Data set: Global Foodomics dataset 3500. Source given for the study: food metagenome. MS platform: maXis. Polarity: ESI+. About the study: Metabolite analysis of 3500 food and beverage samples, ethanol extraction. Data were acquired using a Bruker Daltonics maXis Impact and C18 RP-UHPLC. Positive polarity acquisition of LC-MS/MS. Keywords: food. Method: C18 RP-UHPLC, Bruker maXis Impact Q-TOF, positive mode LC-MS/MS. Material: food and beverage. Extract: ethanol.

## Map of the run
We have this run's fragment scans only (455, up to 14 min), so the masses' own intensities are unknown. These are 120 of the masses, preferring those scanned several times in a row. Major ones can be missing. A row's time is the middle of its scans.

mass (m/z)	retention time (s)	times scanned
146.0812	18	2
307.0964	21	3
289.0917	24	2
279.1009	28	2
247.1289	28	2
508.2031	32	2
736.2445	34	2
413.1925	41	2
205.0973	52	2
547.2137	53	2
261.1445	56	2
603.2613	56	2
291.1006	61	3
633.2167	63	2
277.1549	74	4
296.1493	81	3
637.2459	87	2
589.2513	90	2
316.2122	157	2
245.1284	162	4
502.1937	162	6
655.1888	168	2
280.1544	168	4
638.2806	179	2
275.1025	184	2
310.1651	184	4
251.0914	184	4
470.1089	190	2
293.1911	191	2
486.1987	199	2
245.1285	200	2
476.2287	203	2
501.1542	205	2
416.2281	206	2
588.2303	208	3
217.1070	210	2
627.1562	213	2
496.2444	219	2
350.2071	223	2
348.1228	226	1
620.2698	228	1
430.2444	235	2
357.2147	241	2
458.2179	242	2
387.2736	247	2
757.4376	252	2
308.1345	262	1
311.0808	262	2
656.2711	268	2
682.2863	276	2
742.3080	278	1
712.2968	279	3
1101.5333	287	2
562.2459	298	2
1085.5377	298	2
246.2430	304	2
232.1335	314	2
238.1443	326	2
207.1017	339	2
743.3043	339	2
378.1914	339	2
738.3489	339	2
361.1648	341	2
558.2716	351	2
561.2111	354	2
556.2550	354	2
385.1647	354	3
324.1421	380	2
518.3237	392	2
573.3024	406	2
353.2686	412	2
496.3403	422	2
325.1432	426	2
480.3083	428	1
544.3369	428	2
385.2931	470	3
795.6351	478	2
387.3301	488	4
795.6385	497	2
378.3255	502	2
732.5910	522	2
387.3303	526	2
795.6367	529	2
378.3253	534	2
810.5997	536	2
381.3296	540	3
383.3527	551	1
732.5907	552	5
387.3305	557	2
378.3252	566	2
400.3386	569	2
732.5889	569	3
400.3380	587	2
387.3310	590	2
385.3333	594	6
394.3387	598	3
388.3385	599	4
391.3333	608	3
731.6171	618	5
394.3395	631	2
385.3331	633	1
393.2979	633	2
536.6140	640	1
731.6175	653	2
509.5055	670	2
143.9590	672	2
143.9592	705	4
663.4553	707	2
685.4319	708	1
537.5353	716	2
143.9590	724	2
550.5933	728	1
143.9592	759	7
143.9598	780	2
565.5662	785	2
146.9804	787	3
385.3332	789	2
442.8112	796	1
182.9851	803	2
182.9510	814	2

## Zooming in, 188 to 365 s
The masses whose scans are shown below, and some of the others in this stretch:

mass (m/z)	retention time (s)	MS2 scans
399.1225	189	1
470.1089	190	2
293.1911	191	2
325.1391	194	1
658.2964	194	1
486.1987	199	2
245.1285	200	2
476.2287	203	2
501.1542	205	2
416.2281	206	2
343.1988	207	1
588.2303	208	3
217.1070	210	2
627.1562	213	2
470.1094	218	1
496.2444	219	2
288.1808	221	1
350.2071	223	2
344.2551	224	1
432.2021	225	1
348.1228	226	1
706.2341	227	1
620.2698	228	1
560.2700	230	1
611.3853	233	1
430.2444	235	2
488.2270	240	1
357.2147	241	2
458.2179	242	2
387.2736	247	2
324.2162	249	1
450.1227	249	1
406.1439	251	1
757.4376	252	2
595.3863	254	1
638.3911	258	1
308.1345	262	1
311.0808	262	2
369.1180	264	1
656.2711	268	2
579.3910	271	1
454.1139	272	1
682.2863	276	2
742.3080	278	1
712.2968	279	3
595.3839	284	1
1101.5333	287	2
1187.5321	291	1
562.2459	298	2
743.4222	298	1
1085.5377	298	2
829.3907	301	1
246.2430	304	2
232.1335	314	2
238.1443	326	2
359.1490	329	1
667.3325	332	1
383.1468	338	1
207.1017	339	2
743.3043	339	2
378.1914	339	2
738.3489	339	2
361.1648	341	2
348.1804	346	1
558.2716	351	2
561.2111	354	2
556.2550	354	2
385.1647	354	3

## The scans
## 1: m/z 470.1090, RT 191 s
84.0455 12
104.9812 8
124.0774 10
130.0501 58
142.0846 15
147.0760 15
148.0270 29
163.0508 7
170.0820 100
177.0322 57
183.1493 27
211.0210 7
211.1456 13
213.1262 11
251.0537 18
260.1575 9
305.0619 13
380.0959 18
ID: By mass alone: 170.0820 C8H12NO3+, 147.0760 C5H11N2O3+, 130.0501 C5H8NO3+.

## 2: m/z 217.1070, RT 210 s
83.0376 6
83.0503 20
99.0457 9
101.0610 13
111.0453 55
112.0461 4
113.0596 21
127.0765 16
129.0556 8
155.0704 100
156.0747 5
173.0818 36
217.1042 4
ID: C10H17O5+; most likely C10H16O5 as [M+H]+. No structure assigned. This scan alone may not settle the call.
Peak assignments:
  113.0596 = C6H9O2+ (C4H8O3 lost)
  127.0765 = C7H11O2+ (C3H6O3 lost)
  129.0556 = C6H9O3+ (C4H8O2 lost)
  155.0704 = C8H11O3+ (C2H6O2 lost)
  173.0818 = C8H13O4+ (C2H4O lost)

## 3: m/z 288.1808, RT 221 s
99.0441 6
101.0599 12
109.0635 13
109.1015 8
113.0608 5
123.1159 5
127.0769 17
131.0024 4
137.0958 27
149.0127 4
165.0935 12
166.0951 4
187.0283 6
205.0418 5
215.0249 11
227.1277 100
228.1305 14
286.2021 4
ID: Ion formula probably C14H26NO5+.
Peak assignments:
  99.0441 = C5H7O2+ (C9H19NO3 lost)
  101.0599 = C5H9O2+ (C9H17NO3 lost)
  109.1015 = C8H13+ (C6H13NO5 lost)
  137.0958 = C9H13O+ (C5H13NO4 lost)
  227.1277 = C12H19O4+ (C2H7NO lost)

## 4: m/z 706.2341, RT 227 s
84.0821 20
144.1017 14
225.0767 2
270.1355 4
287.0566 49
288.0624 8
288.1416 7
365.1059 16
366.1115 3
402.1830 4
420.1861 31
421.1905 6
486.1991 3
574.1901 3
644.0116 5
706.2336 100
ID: C33H40NO16+; most likely C33H39NO16 as [M+H]+. No structure assigned.

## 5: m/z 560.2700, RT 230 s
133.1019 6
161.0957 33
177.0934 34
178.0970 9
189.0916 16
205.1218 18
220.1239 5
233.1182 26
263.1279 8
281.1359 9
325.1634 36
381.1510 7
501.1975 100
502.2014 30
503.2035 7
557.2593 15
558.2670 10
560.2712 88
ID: Neutral losses: C3H9N to 501.1975. By mass alone: 133.1019 C10H13+.

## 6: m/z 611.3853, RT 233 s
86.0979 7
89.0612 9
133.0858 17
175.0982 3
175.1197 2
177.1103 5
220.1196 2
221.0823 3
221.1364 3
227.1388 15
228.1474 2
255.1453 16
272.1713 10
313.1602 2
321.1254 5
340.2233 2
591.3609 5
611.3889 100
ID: By mass alone: 133.0858 C6H13O3+. Commonly read as 133.0858 (polyethylene glycol unit), though other structures fit.

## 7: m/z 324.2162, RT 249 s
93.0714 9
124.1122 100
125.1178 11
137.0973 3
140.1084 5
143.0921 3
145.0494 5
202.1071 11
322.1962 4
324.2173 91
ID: Ranked ion formulas (unconfirmed): C18H30NO4+, score 0.39. By mass alone: 124.1122 C8H14N+.

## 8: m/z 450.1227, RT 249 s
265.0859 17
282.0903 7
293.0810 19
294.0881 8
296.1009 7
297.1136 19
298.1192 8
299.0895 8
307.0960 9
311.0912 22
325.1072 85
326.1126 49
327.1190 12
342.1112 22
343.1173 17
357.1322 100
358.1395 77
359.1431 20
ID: Ion formula probably C21H24NO8S+.
Peak assignments:
  265.0859 = C17H13O3+ (C4H11NO5S lost)
  293.0810 = C18H13O4+
  297.1136 = C18H17O4+ (C3H7NO4S lost)
  307.0960 = C19H15O4+
  311.0912 = C18H15O5+ (C3H9NO3S lost)
  325.1072 = C19H17O5+ (C2H7NO3S lost)
  342.1112 = C19H18O6+•
  343.1173 = C19H19O6+ (C2H5NO2S lost)
  357.1322 = C20H21O6+ (CH3NO2S lost)

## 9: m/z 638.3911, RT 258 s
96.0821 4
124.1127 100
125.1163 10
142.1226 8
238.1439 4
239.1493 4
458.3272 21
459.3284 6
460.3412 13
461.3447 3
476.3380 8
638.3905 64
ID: Neutral losses: C6H12O6 to 458.3272. By mass alone: 142.1226 C8H16NO+, 124.1127 C8H14N+.

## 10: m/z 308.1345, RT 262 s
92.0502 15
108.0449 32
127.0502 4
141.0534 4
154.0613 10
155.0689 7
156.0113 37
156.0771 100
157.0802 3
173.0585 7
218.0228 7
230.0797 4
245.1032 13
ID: By mass alone: 156.0771 C6H10N3O2+, 154.0613 C6H8N3O2+, 108.0449 C6H6NO+, 92.0502 C6H6N+.

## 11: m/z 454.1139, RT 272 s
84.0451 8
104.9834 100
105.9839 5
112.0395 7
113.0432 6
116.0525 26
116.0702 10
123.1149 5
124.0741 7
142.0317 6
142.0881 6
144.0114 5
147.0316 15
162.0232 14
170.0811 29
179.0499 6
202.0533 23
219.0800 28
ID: Ranked ion formulas (unconfirmed): C24H24NO4S2+, score 0.23. By mass alone: 170.0811 C8H12NO3+, 116.0702 C5H10NO2+, 112.0395 C5H6NO2+, 84.0451 C4H6NO+.

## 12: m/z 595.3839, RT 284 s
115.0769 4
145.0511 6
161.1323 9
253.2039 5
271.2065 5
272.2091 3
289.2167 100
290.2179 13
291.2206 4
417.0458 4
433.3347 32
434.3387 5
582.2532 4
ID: By mass alone: 161.1323 C12H17+, 145.0511 C7H5N4+.

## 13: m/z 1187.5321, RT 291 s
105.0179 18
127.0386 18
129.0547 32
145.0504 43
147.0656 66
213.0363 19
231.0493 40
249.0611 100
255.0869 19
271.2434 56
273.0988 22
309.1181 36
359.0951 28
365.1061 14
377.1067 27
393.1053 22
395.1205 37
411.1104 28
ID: By mass alone: 147.0656 C6H11O4+, 129.0547 C6H9O3+, 105.0179 C3H5O4+.

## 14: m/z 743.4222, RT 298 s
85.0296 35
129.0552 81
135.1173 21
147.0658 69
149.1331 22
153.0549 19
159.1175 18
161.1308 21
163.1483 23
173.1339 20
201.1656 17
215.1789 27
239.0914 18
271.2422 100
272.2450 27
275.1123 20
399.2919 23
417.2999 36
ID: C38H63O14+; most likely C38H62O14 as [M+H]+. No structure assigned.
Peak assignments:
  129.0552 = C6H9O3+
  135.1173 = C10H15+
  147.0658 = C6H11O4+
  149.1331 = C11H17+
  153.0549 = C8H9O3+
  159.1175 = C12H15+
  163.1483 = C12H19+
  215.1789 = C16H23+
  239.0914 = C12H15O5+
  271.2422 = C20H31+
  275.1123 = C12H19O7+
  417.2999 = C26H41O4+

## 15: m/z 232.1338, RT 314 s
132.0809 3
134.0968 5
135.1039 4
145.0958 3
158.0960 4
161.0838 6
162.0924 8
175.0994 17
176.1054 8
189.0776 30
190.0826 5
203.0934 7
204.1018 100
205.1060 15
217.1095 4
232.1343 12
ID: C14H18NO2+; most likely C14H17NO2 as [M+H]+. No structure assigned.
Chance of each structure for C14H17NO2 [M+H]+:
  6-ethoxy-2,2,4-trimethylquinolin-8-one, CCOC1=CC(=O)C2=NC(C)(C)C=C(C)C2=C1: 0.17
  something else: 0.83
Peak assignments:
  134.0968 = C9H12N+ (C5H6O2 lost)
  158.0960 = C11H12N+ (C3H6O2 lost)
  162.0924 = C10H12NO+ (C4H6O lost)
  175.0994 = C11H13NO+•
  204.1018 = C12H14NO2+ (C2H4 lost)
  232.1343 = C14H18NO2+ (precursor)

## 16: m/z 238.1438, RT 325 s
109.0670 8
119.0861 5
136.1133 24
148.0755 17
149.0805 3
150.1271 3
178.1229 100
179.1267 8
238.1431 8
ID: C13H20NO3+; most likely C13H19NO3 as [M+H]+. No structure assigned. This scan alone may not settle the call.
Peak assignments:
  119.0861 = C9H11+ (C4H9NO3 lost)
  148.0755 = C9H10NO+ (C4H10O2 lost)
  178.1229 = C11H16NO+ (C2H4O2 lost)
  238.1431 = C13H20NO3+ (precursor)

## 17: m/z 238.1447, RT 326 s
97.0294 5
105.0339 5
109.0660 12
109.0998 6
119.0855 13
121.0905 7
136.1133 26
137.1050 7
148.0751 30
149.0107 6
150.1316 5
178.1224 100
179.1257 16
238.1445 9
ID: C13H20NO3+; most likely C13H19NO3 as [M+H]+. No structure assigned. This scan alone may not settle the call.
Peak assignments:
  97.0294 = C5H5O2+ (C8H15NO lost)
  105.0339 = C7H5O+ (C6H15NO2 lost)
  119.0855 = C9H11+ (C4H9NO3 lost)
  148.0751 = C9H10NO+ (C4H10O2 lost)
  178.1224 = C11H16NO+ (C2H4O2 lost)
  238.1445 = C13H20NO3+ (precursor)

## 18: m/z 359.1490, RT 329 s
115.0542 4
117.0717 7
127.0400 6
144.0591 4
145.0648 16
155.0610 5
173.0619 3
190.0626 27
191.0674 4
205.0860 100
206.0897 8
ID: C20H23O6+; most likely C20H22O6 as [M+H]+. No structure assigned.
Peak assignments:
  127.0400 = C6H7O3+
  145.0648 = C10H9O+
  190.0626 = C11H10O3+•
  205.0860 = C12H13O3+ (C8H10O3 lost)

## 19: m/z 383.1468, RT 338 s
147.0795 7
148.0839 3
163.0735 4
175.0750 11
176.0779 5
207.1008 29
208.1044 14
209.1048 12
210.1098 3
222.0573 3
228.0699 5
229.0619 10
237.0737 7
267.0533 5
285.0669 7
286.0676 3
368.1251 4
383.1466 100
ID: The ion is C20H24NaO6+. This ion alone may not settle the call.

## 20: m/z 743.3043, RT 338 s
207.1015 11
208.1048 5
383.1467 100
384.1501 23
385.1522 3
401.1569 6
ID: Ion formula probably C40H48NaO12+. This scan alone may not settle the call.
Peak assignments:
  207.1015 = C12H15O3+
  383.1467 = C20H24NaO6+
  401.1569 = C20H26NaO7+

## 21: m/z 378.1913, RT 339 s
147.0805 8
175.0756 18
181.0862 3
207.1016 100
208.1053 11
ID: C20H28NO6+; most likely C20H24O6 as [M+NH4]+. No structure assigned.
Chance of each structure for C20H24O6 [M+NH4]+:
  COc1cc(C2CC(C)c3cc(OC)c(O)c(OC)c32)cc(OC)c1O: 0.18
  COc1cc(C=CC(C)c2cc(OC)c(O)c(OC)c2)cc(OC)c1O: 0.09
  COc1cc(C2CCCc3cc(OC)c(O)c(OC)c32)cc(OC)c1O (in silico): 0.03
  something else: 0.70
Peak assignments:
  147.0805 = C10H11O+
  175.0756 = C11H11O2+
  207.1016 = C12H15O3+ (C8H13NO3 lost)

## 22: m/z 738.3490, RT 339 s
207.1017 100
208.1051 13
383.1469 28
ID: Appears at about the same time as scan 21, and together they fit one molecule, C20H24O6, as [M+NH4]+ there and [2M+NH4]+ here. The ion is then C40H52NO12+.
Peak assignments:
  207.1017 = C12H15O3+

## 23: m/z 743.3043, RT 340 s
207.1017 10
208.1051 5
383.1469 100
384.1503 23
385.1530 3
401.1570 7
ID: Elutes with scan 21, and the two masses fit one molecule, C20H24O6, as [M+NH4]+ there and [2M+Na]+ here. That would make the ion C40H48NaO12+.
Peak assignments:
  207.1017 = C12H15O3+
  383.1469 = C20H24NaO6+
  401.1570 = C20H26NaO7+

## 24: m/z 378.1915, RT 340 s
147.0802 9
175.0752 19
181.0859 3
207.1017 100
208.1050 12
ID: C20H28NO6+; most likely C20H24O6 as [M+NH4]+. No structure assigned.
Chance of each structure for C20H24O6 [M+NH4]+:
  COc1cc(C2CC(C)c3cc(OC)c(O)c(OC)c32)cc(OC)c1O: 0.18
  COc1cc(C=CC(C)c2cc(OC)c(O)c(OC)c2)cc(OC)c1O: 0.09
  COc1cc(C2CCCc3cc(OC)c(O)c(OC)c32)cc(OC)c1O (in silico): 0.03
  something else: 0.70
Peak assignments:
  147.0802 = C10H11O+
  175.0752 = C11H11O2+
  207.1017 = C12H15O3+ (C8H13NO3 lost)

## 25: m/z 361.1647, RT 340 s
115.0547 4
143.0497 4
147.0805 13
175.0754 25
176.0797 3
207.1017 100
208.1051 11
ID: Elutes with scan 21, and together they fit one molecule, C20H24O6, as [M+NH4]+ there and [M+H]+ here. That would make the ion C20H25O6+.
Chance of each structure for C20H24O6 [M+H]+:
  COc1cc(C2CC(C)c3cc(OC)c(O)c(OC)c32)cc(OC)c1O: 0.25
  COc1cc(C2CCCc3cc(OC)c(O)c(OC)c32)cc(OC)c1O (in silico): 0.10
  something else: 0.65
Peak assignments:
  115.0547 = C9H7+
  143.0497 = C10H7O+
  147.0805 = C10H11O+
  175.0754 = C11H11O2+ (C9H14O4 lost)
  207.1017 = C12H15O3+ (C8H10O3 lost)

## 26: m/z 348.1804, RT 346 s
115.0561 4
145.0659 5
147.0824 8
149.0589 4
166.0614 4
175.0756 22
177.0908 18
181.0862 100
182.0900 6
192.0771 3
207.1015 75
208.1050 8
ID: C19H26NO5+; most likely C19H22O5 as [M+NH4]+. No structure assigned.
Peak assignments:
  145.0659 = C10H9O+
  149.0589 = C9H9O2+ (C10H17NO3 lost)
  175.0756 = C11H11O2+ (C8H15NO3 lost)
  177.0908 = C11H13O2+ (C8H13NO3 lost)
  181.0862 = C10H13O3+ (C9H13NO2 lost)
  207.1015 = C12H15O3+ (C7H11NO2 lost)

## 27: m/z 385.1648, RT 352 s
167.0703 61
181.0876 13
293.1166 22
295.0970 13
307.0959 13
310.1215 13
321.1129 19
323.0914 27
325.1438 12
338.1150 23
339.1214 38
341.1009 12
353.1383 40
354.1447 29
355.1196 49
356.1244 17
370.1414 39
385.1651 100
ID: Ion formula probably C22H25O6+.
Peak assignments:
  167.0703 = C9H11O3+
  293.1166 = C19H17O3+ (C3H8O3 lost)
  295.0970 = C18H15O4+ (C4H10O2 lost)
  307.0959 = C19H15O4+
  310.1215 = C19H18O4+•
  321.1129 = C20H17O4+
  323.0914 = C19H15O5+
  325.1438 = C20H21O4+ (C2H4O2 lost)
  338.1150 = C20H18O5+•
  353.1383 = C21H21O5+ (CH4O lost)
  370.1414 = C21H22O6+•
  385.1651 = C22H25O6+ (precursor)

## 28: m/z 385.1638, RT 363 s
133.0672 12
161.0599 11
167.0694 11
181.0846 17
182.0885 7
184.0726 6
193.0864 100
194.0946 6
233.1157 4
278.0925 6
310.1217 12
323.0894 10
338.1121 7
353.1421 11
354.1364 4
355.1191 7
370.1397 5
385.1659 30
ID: Ion formula probably C22H25O6+. This scan alone may not settle the call.
Peak assignments:
  161.0599 = C10H9O2+
  167.0694 = C9H11O3+
  193.0864 = C11H13O3+ (C11H12O3 lost)
  355.1191 = C20H19O6+ (C2H6 lost)
  385.1659 = C22H25O6+ (precursor)

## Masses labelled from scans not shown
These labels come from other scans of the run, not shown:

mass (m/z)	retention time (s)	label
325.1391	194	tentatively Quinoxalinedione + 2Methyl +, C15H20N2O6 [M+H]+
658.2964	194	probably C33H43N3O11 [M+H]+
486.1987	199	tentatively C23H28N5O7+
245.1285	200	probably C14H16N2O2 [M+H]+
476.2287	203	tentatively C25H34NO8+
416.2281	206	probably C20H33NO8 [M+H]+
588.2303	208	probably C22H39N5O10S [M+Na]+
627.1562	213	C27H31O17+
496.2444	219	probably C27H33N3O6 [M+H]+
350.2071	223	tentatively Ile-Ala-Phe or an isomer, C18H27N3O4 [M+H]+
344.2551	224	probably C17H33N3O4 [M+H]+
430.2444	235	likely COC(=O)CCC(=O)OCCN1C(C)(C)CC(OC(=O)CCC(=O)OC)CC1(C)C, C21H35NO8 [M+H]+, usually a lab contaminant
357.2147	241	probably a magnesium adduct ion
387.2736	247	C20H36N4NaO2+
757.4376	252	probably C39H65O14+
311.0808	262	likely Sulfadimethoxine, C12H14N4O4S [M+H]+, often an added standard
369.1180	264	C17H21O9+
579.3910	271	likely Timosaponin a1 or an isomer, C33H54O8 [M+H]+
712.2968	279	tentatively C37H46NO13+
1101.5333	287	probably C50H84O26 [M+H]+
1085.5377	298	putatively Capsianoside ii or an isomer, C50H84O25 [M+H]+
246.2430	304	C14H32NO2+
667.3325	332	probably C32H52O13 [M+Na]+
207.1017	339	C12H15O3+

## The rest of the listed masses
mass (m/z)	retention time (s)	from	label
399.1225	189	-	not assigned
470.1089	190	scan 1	not assigned
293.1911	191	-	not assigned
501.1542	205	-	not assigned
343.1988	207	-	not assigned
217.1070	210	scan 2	probably C10H16O5 [M+H]+
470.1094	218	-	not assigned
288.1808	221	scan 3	tentatively C14H26NO5+
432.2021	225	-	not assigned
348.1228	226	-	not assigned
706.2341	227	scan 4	probably C33H39NO16 [M+H]+
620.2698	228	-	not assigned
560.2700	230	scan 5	not assigned
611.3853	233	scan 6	not assigned
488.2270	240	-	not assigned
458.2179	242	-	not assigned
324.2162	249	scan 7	not assigned
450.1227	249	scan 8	tentatively C21H24NO8S+
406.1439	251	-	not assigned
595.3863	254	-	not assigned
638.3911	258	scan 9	not assigned
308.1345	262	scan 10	not assigned
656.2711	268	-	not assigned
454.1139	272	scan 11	not assigned
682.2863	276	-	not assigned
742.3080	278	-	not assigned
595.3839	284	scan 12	not assigned
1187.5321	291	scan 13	not assigned
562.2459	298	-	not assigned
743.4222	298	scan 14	probably C38H62O14 [M+H]+
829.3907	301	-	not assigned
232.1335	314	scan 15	probably C14H17NO2 [M+H]+
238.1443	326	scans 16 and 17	probably C13H19NO3 [M+H]+
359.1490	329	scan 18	probably C20H22O6 [M+H]+
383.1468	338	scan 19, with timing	probably [M+Na]+ of the molecule that gives 361.1648 (C20H24O6)
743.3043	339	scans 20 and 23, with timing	probably [2M+Na]+ of the molecule that gives 361.1648 (C20H24O6)
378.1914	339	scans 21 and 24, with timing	probably [M+NH4]+ of the molecule that gives 361.1648 (C20H24O6)
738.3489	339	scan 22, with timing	probably [2M+NH4]+ of the molecule that gives 361.1648 (C20H24O6)
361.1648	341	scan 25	probably C20H24O6 [M+H]+
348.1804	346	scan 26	probably C19H22O5 [M+NH4]+
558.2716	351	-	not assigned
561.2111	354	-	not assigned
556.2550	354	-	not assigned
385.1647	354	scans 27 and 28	tentatively C22H25O6+

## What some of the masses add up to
- At 341 s, 5 masses probably come from one molecule, C20H24O6: 361.1648 [M+H]+, 383.1468 [M+Na]+, 378.1914 [M+NH4]+, 743.3043 [2M+Na]+ and 738.3489 [2M+NH4]+.